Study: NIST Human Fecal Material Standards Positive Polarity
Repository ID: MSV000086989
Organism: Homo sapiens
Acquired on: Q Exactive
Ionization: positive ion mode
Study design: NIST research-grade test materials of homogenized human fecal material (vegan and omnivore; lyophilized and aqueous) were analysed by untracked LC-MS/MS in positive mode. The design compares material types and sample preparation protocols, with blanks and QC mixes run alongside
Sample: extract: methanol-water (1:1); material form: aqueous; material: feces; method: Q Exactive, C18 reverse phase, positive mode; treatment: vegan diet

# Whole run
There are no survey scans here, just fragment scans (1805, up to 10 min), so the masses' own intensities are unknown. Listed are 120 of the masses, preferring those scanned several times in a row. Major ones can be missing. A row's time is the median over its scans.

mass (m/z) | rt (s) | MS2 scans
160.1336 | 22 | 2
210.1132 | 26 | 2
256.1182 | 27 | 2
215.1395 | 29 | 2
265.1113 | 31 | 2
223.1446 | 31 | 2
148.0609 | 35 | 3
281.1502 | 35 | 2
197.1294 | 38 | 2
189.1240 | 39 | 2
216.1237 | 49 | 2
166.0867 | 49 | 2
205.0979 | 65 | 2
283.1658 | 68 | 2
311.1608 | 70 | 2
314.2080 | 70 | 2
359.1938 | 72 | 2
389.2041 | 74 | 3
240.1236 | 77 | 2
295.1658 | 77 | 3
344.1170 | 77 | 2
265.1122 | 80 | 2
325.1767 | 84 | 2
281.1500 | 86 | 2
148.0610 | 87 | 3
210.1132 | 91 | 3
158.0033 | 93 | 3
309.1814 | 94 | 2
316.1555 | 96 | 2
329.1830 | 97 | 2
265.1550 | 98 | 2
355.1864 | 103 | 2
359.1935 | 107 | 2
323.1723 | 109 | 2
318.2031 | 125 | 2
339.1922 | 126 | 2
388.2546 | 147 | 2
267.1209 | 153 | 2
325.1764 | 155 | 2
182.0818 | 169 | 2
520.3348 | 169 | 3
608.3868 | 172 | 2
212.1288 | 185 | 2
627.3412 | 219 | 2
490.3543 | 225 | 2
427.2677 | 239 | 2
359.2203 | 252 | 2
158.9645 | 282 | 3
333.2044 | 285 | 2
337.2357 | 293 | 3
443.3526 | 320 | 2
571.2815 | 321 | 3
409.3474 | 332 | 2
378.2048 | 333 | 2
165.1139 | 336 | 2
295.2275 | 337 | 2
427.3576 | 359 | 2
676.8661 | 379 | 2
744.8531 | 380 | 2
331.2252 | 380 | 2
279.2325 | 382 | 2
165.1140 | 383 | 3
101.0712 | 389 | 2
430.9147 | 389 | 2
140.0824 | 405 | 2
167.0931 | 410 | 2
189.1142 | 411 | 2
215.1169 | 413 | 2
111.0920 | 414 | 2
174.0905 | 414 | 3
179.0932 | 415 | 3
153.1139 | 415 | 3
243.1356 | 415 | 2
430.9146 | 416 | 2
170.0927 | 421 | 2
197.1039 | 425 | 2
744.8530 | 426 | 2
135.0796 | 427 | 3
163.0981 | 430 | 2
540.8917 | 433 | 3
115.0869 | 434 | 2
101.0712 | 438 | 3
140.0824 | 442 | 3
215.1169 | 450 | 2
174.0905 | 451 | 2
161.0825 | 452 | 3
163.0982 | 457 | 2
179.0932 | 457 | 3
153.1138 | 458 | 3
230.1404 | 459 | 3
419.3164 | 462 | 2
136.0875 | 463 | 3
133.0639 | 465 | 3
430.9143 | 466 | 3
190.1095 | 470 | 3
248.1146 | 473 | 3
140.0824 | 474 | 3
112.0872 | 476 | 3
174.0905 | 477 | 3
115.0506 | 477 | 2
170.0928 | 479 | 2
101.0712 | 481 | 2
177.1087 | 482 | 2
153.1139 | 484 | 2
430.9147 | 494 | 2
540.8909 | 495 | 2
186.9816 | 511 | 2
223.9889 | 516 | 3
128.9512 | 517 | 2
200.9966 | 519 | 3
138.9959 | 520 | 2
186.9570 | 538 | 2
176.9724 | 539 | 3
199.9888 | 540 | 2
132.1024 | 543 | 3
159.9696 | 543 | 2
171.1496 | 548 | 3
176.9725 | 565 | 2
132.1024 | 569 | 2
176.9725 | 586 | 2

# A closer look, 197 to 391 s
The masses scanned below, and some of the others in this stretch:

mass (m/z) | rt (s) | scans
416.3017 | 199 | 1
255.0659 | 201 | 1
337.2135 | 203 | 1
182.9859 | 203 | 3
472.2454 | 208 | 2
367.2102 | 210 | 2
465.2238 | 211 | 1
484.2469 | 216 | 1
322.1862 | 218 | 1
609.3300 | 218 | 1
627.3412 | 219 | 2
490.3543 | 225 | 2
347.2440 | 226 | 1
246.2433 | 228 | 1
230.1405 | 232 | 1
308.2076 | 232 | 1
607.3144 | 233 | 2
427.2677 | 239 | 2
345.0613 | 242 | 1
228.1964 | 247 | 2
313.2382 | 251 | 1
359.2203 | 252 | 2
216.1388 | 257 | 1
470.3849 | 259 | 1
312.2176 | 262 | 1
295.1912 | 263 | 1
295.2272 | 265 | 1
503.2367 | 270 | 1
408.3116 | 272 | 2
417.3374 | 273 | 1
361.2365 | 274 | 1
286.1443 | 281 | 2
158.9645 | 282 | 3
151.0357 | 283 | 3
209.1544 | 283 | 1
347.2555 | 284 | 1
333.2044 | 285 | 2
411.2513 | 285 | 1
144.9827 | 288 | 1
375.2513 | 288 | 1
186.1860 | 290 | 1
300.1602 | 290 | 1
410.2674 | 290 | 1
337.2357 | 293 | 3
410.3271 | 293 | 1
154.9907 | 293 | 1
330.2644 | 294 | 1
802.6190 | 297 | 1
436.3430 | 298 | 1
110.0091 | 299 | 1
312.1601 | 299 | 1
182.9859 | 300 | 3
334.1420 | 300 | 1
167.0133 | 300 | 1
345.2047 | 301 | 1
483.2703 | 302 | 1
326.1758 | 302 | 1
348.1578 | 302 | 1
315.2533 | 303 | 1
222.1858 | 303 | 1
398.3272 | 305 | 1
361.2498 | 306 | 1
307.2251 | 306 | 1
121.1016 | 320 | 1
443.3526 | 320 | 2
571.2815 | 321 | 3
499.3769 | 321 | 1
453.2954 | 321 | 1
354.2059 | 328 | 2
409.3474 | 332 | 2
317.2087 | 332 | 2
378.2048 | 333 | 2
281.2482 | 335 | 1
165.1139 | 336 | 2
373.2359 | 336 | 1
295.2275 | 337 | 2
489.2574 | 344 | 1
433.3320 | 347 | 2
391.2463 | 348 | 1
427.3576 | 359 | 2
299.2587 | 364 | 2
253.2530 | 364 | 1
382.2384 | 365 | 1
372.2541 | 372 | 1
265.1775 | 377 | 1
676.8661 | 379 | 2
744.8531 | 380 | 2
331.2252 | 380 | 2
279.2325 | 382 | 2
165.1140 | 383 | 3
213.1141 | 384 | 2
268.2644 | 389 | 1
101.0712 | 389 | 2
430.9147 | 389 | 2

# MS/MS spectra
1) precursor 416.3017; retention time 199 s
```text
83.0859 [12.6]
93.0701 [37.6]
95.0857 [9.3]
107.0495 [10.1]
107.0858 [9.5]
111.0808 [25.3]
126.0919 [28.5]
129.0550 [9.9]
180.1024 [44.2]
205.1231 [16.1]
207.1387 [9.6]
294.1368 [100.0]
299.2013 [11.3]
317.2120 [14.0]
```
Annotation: Best ion formula, uncertain: C22H42NO6+. This spectrum alone may not be enough to confirm it. (p = 0.52).
Peak assignments:
m/z 83.0859 C6H11+
m/z 93.0701 C7H9+
m/z 95.0857 C7H11+
m/z 107.0495 C7H7O+
m/z 107.0858 C8H11+
m/z 111.0808 C7H11O+
m/z 129.0550 C6H9O3+
m/z 180.1024 C10H14NO2+
m/z 205.1231 C13H17O2+
m/z 207.1387 C13H19O2+
m/z 299.2013 C20H27O2+
m/z 317.2120 C20H29O3+

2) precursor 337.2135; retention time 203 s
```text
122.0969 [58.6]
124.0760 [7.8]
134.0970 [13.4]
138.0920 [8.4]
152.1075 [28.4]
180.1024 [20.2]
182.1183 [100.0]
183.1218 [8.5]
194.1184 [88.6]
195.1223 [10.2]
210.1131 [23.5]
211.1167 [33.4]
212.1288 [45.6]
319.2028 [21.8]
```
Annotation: Best ion formula, uncertain: C18H29N2O4+. This scan alone may not settle the call. (p = 0.74).
Peak assignments:
m/z 122.0969 C8H12N+
m/z 124.0760 C7H10NO+
m/z 134.0970 C9H12N+
m/z 138.0920 C8H12NO+
m/z 152.1075 C9H14NO+
m/z 180.1024 C10H14NO2+
m/z 182.1183 C10H16NO2+
m/z 194.1184 C11H16NO2+
m/z 210.1131 C11H16NO3+
m/z 212.1288 C11H18NO3+
m/z 319.2028 C18H27N2O3+ (H2O lost)

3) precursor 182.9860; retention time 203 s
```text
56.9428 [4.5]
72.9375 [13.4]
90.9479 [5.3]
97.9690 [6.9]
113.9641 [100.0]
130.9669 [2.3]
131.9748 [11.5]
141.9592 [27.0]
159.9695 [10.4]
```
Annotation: Likely inorganic or metal-containing ion. (p = 0.80)

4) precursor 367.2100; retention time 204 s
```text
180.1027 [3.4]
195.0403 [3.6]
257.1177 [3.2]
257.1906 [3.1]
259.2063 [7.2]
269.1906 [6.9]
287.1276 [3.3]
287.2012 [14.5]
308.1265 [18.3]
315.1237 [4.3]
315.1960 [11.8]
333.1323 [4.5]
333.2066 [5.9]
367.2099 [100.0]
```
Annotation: Best ion formula, uncertain: C18H32NaO6+. This scan alone may not settle the call.

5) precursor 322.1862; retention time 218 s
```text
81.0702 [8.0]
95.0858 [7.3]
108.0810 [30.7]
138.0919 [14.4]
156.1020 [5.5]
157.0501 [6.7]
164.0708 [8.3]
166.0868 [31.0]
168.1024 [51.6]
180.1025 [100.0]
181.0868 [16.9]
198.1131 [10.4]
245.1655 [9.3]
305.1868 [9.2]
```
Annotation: Best ion formula, uncertain: C14H28NO7+. This spectrum alone may not be enough to confirm it. (p = 0.50).
Peak assignments:
m/z 81.0702 C6H9+
m/z 95.0858 C7H11+
m/z 156.1020 C8H14NO2+
m/z 157.0501 C7H9O4+
m/z 164.0708 C9H10NO2+
m/z 166.0868 C9H12NO2+
m/z 168.1024 C9H14NO2+

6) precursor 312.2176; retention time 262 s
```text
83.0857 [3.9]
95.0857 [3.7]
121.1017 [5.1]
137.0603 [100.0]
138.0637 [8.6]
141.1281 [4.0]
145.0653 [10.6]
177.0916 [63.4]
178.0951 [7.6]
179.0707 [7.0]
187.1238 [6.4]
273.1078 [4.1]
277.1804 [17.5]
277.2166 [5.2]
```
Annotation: C17H26O4, [M+NH4]+: 6-Gingerol or an isomer (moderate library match). CCCCCC(O)CC(=O)CCc1ccc(O)c(OC)c1. Compound class: Benzenoids > Phenols.
Peak assignments:
m/z 137.0603 C8H9O2+
m/z 145.0653 C10H9O+

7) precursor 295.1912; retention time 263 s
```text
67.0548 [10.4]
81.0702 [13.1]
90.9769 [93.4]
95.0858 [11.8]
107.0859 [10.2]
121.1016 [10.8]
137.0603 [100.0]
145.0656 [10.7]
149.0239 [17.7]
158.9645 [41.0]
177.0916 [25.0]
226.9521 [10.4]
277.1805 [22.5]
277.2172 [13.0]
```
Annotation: Comes out with scan 6, and the two masses fit one molecule, C17H26O4, as [M+NH4]+ there and [M+H]+ here. [M+H]+ of C17H26O4; a weak lead is 6-Gingerol, CCCCCC(O)CC(=O)CCc1ccc(O)c(OC)c1 or something close to it. (p = 0.63).
Candidates for C17H26O4 [M+H]+, with the chance of each:
6-Gingerol, CCCCCC(O)CC(=O)CCc1ccc(O)c(OC)c1 36%
Nordihydrocapsiate, COc1cc(COC(=O)CCCCCC(C)C)ccc1O 4%
other 60%
Peak assignments:
m/z 67.0548 C5H7+
m/z 81.0702 C6H9+
m/z 95.0858 C7H11+
m/z 107.0859 C8H11+
m/z 121.1016 C9H13+
m/z 137.0603 C8H9O2+
m/z 145.0656 C10H9O+
m/z 149.0239 C8H5O3+
m/z 177.0916 C11H13O2+
m/z 277.1805 C17H25O3+ (H2O lost)

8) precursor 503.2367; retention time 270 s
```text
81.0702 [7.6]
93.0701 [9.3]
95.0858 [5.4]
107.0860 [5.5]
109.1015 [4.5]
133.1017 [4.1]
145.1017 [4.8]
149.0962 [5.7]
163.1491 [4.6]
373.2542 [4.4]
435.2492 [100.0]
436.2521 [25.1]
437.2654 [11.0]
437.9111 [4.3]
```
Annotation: By mass alone: 149.0962 C10H13O+, 107.0860 C8H11+, 95.0858 C7H11+, 93.0701 C7H9+, 81.0702 C6H9+. No confident formula. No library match.

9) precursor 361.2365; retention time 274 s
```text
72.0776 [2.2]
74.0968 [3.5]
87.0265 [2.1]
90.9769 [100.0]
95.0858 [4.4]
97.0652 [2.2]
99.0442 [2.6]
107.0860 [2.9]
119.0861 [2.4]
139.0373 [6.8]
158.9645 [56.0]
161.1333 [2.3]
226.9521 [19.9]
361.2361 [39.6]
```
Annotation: The ion is C20H34NaO4+. This scan alone may not settle the call. Much of the strong signal is not assigned to this ion.

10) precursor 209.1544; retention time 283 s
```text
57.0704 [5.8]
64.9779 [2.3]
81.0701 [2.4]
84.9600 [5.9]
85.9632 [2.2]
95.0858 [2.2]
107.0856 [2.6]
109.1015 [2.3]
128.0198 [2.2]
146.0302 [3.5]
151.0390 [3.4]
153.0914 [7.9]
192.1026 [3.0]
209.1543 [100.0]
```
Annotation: Precursor loses C4H8 to 153.0914. By mass alone: 109.1015 C8H13+, 107.0856 C8H11+, 95.0858 C7H11+, 81.0701 C6H9+, 57.0704 C4H9+. No confident formula. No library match.

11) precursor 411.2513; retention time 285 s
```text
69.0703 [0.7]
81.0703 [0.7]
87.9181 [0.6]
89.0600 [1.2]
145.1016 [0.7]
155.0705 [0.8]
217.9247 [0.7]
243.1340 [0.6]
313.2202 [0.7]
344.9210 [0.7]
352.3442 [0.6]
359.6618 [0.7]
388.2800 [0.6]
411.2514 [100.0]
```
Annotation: C24H36NaO4+; most likely C24H36O4 as [M+Na]+. No structure assigned.

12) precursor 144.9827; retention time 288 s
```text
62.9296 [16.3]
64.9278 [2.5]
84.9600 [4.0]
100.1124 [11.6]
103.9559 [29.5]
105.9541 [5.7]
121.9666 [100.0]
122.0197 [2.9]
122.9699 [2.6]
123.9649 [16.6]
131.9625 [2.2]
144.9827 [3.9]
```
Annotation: Likely inorganic or metal-containing ion. (p = 0.80)

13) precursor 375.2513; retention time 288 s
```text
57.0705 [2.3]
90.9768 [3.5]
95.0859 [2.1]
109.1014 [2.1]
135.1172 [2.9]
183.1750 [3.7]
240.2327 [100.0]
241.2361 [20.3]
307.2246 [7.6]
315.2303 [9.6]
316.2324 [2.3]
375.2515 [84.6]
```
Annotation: Best ion formula, uncertain: C21H36NaO4+.

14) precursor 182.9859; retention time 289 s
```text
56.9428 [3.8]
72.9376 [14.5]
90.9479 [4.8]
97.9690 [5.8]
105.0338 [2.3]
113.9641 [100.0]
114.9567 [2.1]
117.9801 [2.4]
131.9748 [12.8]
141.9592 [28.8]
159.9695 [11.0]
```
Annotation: Likely inorganic or metal-containing ion. (p = 0.80)

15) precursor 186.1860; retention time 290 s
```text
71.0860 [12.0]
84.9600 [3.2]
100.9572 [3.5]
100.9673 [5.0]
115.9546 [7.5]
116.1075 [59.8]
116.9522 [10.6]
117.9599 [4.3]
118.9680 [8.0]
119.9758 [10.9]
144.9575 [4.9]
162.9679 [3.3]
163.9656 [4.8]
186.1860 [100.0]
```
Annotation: C11H24NO+; most likely C11H23NO as [M+H]+. No structure assigned. (p = 0.87).
Candidates for C11H23NO [M+H]+, with the chance of each:
CCC(C)CNC(=O)C(C)C(C)C (in silico) 8%
N-[(2S)-2-methylbutyl]hexanamide, CCCCCC(=O)NCC(C)CC 7%
3-methyl-N-(2-methylbutyl)pentanamide, CCC(C)CNC(=O)CC(C)CC 6%
N-pentylhexanamide, CCCCCNC(=O)CCCCC 3%
other 76%
Peak assignments:
m/z 71.0860 C5H11+
m/z 116.1075 C6H14NO+ (C5H10 lost)
m/z 186.1860 C11H24NO+ (precursor)

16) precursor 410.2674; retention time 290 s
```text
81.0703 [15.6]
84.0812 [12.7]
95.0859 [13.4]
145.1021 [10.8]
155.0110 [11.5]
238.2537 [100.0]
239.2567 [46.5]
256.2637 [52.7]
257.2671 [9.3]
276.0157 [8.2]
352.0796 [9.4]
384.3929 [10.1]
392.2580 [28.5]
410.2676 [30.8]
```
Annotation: Probably LPE O-14:1, C19H40NO6P, as [M+H]+. (p = 0.90).
Peak assignments:
m/z 81.0703 C6H9+
m/z 84.0812 C5H10N+
m/z 95.0859 C7H11+
m/z 145.1021 C11H13+
m/z 155.0110 C3H8O5P+
m/z 238.2537 C16H32N+
m/z 256.2637 C16H34NO+
m/z 392.2580 C19H39NO5P+ (H2O lost)
m/z 410.2676 C19H41NO6P+ (precursor)

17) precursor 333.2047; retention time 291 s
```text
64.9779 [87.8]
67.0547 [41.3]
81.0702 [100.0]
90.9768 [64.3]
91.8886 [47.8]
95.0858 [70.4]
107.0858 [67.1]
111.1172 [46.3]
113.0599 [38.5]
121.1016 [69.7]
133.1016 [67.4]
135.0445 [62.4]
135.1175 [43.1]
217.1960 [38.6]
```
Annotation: C18H30NaO4+; most likely C18H30O4 as [M+Na]+. No structure assigned. This scan alone may not settle the call. (p = 0.72).
Peak assignments:
m/z 67.0547 C5H7+
m/z 81.0702 C6H9+
m/z 95.0858 C7H11+
m/z 107.0858 C8H11+
m/z 111.1172 C8H15+
m/z 113.0599 C6H9O2+
m/z 121.1016 C9H13+
m/z 133.1016 C10H13+
m/z 135.0445 C8H7O2+
m/z 135.1175 C10H15+
m/z 217.1960 C16H25+

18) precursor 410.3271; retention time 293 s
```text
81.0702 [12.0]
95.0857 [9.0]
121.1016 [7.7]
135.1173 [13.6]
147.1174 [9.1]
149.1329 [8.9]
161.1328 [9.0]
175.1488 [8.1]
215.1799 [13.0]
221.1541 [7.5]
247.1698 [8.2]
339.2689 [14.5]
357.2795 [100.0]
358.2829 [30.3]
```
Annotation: [M+NH4]+, C24H40O4, CC(CCC(=O)O)C1CCC2C3CCC4CC(O)CCC4(C)C3CC(O)C12C, Deoxycholic acid [level 2] Ambiguous: ChenoDeoxyCholic acid (CC(CCC(=O)O)C1CCC2C3C(O)CC4CC(O)CCC4(C)C3CCC12C) fits too.
Peak assignments:
m/z 81.0702 C6H9+
m/z 95.0857 C7H11+
m/z 121.1016 C9H13+
m/z 135.1173 C10H15+
m/z 147.1174 C11H15+
m/z 149.1329 C11H17+
m/z 161.1328 C12H17+
m/z 175.1488 C13H19+
m/z 215.1799 C16H23+
m/z 221.1541 C14H21O2+
m/z 339.2689 C24H35O+
m/z 357.2795 C24H37O2+ (2 H2O + NH3 lost)

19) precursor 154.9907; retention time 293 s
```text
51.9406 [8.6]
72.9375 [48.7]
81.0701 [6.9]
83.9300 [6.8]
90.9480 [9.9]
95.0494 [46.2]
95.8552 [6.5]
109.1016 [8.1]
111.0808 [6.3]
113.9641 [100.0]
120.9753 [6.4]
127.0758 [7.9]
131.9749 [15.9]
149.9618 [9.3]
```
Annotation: Reads as iron adduct ion (FeC4H7N2O+). (p = 0.96)

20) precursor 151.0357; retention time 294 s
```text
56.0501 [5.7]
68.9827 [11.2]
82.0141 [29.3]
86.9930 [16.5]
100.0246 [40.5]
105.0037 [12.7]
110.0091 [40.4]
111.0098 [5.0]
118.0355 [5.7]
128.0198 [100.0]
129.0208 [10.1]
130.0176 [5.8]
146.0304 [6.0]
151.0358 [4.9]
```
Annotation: Reads as magnesium adduct ion (MgC5H7N2O2+). (p = 0.79)

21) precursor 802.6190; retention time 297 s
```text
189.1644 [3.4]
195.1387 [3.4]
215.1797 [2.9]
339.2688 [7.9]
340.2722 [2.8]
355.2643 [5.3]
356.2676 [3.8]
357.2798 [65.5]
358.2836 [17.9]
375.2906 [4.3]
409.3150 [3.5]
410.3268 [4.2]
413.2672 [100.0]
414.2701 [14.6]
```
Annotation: Appears at about the same time as scan 18, and together they fit one molecule, C24H40O4, as [M+NH4]+ there and [2M+NH4]+ here. The ion is then C48H84NO8+.

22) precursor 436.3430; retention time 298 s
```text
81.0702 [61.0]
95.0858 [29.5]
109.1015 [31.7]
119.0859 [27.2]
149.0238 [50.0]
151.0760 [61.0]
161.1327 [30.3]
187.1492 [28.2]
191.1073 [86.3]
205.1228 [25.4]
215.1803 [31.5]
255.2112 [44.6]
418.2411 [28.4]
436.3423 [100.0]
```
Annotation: C26H46NO4+; most likely C26H45NO4 as [M+H]+. No structure assigned. (p = 0.82).
Candidates for C26H45NO4 [M+H]+, with the chance of each:
CC(CCC(=O)OCCN)C1CCC2C3CC(O)C4CC(O)CCC4(C)C3CCC12C 15%
CC(C(=O)OCC(C)(C)N)C1CCC2C3C(O)CC4CC(O)CCC4(C)C3CCC12C 5%
CC(CCC(=O)O)C1CCC2C3C(O)CC4CC(NCCO)CCC4(C)C3CCC12C (in silico) 5%
other 75%
Peak assignments:
m/z 81.0702 C6H9+
m/z 95.0858 C7H11+
m/z 109.1015 C8H13+
m/z 119.0859 C9H11+
m/z 149.0238 C8H5O3+
m/z 151.0760 C9H11O2+
m/z 161.1327 C12H17+
m/z 187.1492 C14H19+
m/z 191.1073 C12H15O2+
m/z 205.1228 C13H17O2+
m/z 215.1803 C16H23+
m/z 436.3423 C26H46NO4+ (precursor)

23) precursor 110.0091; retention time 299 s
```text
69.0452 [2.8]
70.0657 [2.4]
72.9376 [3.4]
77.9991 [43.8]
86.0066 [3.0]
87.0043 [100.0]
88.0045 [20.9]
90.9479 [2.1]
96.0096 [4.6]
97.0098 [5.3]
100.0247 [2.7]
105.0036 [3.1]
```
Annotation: Reads as magnesium adduct ion (MgC3H4NO2+). (p = 0.94)

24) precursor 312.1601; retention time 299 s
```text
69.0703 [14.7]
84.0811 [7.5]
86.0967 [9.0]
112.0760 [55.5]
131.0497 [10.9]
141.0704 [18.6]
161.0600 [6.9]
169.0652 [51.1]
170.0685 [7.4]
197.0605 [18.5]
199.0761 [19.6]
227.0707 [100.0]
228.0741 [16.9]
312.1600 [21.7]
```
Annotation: [M+H]+ of C19H21NO3, probably Piperettine, O=C(C=CC=CC=Cc1ccc2c(c1)OCO2)N1CCCCC1. (p = 0.72).
Candidates for C19H21NO3 [M+H]+, with the chance of each:
Piperettine, O=C(C=CC=CC=Cc1ccc2c(c1)OCO2)N1CCCCC1 72%
other 28%
Peak assignments:
m/z 69.0703 C5H9+
m/z 84.0811 C5H10N+ tetrahydropyridinium (piperidine type)
m/z 86.0967 C5H12N+ (*N1CCCCC1)
m/z 112.0760 C6H10NO+ (*C(=O)N1CCCCC1)
m/z 131.0497 C9H7O+
m/z 141.0704 C11H9+
m/z 161.0600 C10H9O2+
m/z 169.0652 C12H9O+
m/z 197.0605 C13H9O2+
m/z 199.0761 C13H11O2+ (*C=CC=CC=Cc1ccc2c(c1)OCO2)
m/z 227.0707 C14H11O3+ (*C(=O)C=CC=CC=Cc1ccc2c(c1)OCO2)
m/z 312.1600 C19H22NO3+ (precursor)

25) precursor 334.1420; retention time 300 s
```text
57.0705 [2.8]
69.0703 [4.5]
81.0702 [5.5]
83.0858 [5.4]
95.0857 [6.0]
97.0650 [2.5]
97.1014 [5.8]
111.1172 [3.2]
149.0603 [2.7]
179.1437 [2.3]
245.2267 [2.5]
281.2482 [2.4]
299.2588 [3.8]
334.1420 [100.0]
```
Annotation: Elutes with scan 24, and together they fit one molecule, C19H21NO3, as [M+H]+ there and [M+Na]+ here. [M+Na]+ of C19H21NO3; best candidate, uncertain: Piperettine, O=C(C=CC=CC=Cc1ccc2c(c1)OCO2)N1CCCCC1. (p = 0.67). Class: Benzodioxoles. Another ion of the same compound would help confirm this.
Peak assignments:
m/z 57.0705 C4H9+
m/z 69.0703 C5H9+
m/z 81.0702 C6H9+
m/z 83.0858 C6H11+
m/z 95.0857 C7H11+
m/z 97.0650 C6H9O+
m/z 97.1014 C7H13+
m/z 111.1172 C8H15+
m/z 149.0603 C9H9O2+
m/z 334.1420 C19H21NNaO3+ (precursor)

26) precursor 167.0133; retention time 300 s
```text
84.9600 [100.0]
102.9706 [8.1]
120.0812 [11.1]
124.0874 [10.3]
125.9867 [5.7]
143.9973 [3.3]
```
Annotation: Reads as calcium adduct ion (CaC5H7N2O2+). (p = 0.86)

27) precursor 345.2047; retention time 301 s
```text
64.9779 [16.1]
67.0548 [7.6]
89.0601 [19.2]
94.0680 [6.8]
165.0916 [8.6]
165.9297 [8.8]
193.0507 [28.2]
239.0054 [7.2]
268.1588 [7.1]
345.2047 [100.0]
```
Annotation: Best ion formula, uncertain: C19H30NaO4+. This scan alone may not settle the call.

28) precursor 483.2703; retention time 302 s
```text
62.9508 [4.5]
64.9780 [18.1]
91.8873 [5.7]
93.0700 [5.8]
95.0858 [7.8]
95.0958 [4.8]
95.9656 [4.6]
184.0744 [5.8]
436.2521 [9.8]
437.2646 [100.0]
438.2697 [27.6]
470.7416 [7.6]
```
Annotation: Precursor loses CH2O2 to 437.2646. By mass alone: 95.0858 C7H11+, 93.0700 C7H9+. No confident formula. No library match.

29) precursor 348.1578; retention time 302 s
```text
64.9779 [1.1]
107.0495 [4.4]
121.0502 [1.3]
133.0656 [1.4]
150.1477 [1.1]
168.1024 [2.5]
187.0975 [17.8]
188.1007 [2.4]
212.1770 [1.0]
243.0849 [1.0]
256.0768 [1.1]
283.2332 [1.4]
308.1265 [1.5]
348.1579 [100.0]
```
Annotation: [M+Na]+ of C20H23NO3; best candidate, uncertain: O=C(C=CC=CCCC=Cc1ccc2c(c1)OCO2)N1CCCC1. (p = 0.67).
Candidates for C20H23NO3 [M+Na]+, with the chance of each:
O=C(C=CC=CCCC=Cc1ccc2c(c1)OCO2)N1CCCC1 67%
other 33%
Peak assignments:
m/z 107.0495 C7H7O+
m/z 133.0656 C9H9O+
m/z 168.1024 C9H14NO2+
m/z 187.0975 C10H14NNaO+•
m/z 308.1265 C17H19NNaO3+ (C3H4 lost)
m/z 348.1579 C20H23NNaO3+ (precursor)

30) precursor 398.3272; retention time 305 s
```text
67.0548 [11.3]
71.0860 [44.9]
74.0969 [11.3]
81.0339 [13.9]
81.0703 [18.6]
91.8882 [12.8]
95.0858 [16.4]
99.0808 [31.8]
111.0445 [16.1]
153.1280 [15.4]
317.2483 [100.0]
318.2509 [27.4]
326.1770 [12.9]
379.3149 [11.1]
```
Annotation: Best ion formula, uncertain: C23H44NO4+. (p = 0.83).
Peak assignments:
m/z 67.0548 C5H7+
m/z 71.0860 C5H11+
m/z 74.0969 C4H12N+
m/z 81.0339 C5H5O+
m/z 81.0703 C6H9+
m/z 95.0858 C7H11+
m/z 99.0808 C6H11O+
m/z 111.0445 C6H7O2+
m/z 153.1280 C10H17O+
m/z 317.2483 C21H33O2+

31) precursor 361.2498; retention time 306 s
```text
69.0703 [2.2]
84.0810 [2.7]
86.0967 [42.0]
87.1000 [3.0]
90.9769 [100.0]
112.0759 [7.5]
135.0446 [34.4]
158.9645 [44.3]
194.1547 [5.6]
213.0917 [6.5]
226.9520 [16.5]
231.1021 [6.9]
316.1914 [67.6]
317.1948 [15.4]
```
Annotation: Best ion formula, uncertain: C21H33N2O3+.

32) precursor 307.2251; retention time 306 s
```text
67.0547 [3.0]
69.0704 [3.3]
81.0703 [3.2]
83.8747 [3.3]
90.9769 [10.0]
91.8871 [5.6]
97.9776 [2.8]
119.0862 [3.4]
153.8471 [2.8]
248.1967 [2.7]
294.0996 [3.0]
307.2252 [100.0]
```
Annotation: The ion is C17H32NaO3+. Another ion of the same compound would help confirm this.

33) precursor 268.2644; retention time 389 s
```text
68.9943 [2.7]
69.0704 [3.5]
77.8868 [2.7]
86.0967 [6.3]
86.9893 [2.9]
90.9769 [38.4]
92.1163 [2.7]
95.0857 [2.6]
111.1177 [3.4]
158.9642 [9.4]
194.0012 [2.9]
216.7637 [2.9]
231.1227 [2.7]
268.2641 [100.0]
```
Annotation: By mass alone: 111.1177 C8H15+, 95.0857 C7H11+, 86.0967 C5H12N+, 69.0704 C5H9+. No confident formula. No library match.

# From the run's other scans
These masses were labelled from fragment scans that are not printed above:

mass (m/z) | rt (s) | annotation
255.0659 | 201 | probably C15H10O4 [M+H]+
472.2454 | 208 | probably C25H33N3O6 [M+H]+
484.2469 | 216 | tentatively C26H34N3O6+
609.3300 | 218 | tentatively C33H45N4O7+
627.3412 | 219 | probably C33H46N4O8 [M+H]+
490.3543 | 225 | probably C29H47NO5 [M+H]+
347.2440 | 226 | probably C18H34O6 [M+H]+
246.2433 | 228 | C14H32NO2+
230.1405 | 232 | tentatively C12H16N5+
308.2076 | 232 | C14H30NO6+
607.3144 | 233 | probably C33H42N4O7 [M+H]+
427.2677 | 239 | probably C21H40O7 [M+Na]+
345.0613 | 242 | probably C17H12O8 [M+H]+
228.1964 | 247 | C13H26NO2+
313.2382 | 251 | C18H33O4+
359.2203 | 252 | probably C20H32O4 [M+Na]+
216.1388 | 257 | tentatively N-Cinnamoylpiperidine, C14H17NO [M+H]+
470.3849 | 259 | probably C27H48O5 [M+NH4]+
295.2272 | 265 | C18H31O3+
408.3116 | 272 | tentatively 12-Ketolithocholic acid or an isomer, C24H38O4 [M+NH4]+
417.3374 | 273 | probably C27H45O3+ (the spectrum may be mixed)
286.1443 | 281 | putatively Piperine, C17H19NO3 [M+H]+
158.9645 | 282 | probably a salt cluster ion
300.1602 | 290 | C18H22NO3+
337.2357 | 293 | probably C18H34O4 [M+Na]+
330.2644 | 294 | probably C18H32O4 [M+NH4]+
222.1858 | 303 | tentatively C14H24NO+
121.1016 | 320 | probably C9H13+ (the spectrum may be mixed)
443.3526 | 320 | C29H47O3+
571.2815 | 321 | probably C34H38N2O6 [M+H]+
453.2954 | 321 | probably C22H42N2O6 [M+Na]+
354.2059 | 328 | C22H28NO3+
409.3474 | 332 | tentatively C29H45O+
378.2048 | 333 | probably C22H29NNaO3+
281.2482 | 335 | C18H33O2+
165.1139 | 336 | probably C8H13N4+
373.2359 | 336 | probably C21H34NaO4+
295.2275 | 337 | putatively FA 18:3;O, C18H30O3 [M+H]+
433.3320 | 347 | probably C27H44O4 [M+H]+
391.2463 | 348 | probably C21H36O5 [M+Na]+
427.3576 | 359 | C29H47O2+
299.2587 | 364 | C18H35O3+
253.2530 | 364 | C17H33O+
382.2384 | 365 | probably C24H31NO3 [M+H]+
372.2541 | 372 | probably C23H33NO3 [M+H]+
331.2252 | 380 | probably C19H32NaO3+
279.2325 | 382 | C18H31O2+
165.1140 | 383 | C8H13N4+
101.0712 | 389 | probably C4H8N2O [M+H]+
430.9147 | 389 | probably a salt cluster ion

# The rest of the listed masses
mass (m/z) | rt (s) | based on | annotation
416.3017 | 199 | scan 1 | tentatively C22H42NO6+
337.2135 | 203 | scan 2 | tentatively C18H29N2O4+
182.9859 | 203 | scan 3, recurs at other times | probably an inorganic or metal-containing ion (perhaps background, or a peak's tail)
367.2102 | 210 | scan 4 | tentatively C18H32NaO6+
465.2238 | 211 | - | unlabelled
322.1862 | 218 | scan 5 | tentatively C14H28NO7+
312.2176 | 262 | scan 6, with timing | probably [M+NH4]+ of the molecule that gives 295.1912 (tentatively 6-Gingerol or an isomer)
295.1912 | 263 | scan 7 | tentatively 6-Gingerol or an isomer, C17H26O4 [M+H]+
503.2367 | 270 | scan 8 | unlabelled
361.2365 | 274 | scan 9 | probably C20H34NaO4+ (the spectrum may be mixed)
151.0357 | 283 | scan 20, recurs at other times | probably a magnesium adduct ion (perhaps background, or a peak's tail)
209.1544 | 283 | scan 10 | unlabelled
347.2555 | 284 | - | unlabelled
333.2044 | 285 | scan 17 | probably C18H30O4 [M+Na]+
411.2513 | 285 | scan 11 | probably C24H36O4 [M+Na]+
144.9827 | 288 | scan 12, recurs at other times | probably an inorganic or metal-containing ion (perhaps background, or a peak's tail)
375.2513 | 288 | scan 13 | tentatively C21H36NaO4+
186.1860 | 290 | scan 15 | probably C11H23NO [M+H]+
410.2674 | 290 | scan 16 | likely LPE O-14:1, C19H40NO6P [M+H]+
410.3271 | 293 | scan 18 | putatively Deoxycholic acid or an isomer, C24H40O4 [M+NH4]+
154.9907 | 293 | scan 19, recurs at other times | probably an iron adduct ion (perhaps background, or a peak's tail)
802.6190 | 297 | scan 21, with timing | probably [2M+NH4]+ of the molecule that gives 410.3271 (putatively Deoxycholic acid or an isomer)
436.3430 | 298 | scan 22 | probably C26H45NO4 [M+H]+
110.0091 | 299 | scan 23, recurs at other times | probably a magnesium adduct ion (perhaps background, or a peak's tail)
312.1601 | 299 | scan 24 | likely Piperettine, C19H21NO3 [M+H]+
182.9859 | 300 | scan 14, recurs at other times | probably an inorganic or metal-containing ion (perhaps background, or a peak's tail)
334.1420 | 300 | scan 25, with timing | probably [M+Na]+ of the molecule that gives 312.1601 (likely Piperettine)
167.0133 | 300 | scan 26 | probably a calcium adduct ion
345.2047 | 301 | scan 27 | tentatively C19H30NaO4+
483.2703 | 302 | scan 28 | unlabelled
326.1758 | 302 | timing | probably [M+H]+ of the molecule that gives 348.1578 (tentatively O=C(C=CC=CCCC=Cc1ccc2c(c1)OCO2)N1CCCC1)
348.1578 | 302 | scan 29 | tentatively O=C(C=CC=CCCC=Cc1ccc2c(c1)OCO2)N1CCCC1, C20H23NO3 [M+Na]+
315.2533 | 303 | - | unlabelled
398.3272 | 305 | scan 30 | tentatively C23H44NO4+
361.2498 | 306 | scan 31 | tentatively C21H33N2O3+
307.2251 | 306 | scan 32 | probably C17H32NaO3+
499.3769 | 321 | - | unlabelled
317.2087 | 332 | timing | probably [M+Na]+ of the molecule that gives 295.2275 (putatively FA 18:3;O)
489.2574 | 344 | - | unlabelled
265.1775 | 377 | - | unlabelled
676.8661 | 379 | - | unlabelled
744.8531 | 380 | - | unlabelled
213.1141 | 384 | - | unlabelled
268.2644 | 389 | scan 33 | unlabelled

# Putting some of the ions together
- At 263 s, 2 masses probably come from one molecule, tentatively 6-Gingerol or an isomer (C17H26O4): 295.1912 [M+H]+ and 312.2176 [M+NH4]+.
- At 293 s, 2 masses probably come from one molecule, putatively Deoxycholic acid or an isomer (C24H40O4): 410.3271 [M+NH4]+ and 802.6190 [2M+NH4]+.
- At 299 s, 2 masses probably come from one molecule, likely Piperettine (C19H21NO3): 312.1601 [M+H]+ and 334.1420 [M+Na]+.
- At 302 s, 2 masses probably come from one molecule, tentatively O=C(C=CC=CCCC=Cc1ccc2c(c1)OCO2)N1CCCC1 (C20H23NO3): 348.1578 [M+Na]+ and 326.1758 [M+H]+.
- At 337 s, 2 masses probably come from one molecule, putatively FA 18:3;O (C18H30O3): 295.2275 [M+H]+ and 317.2087 [M+Na]+.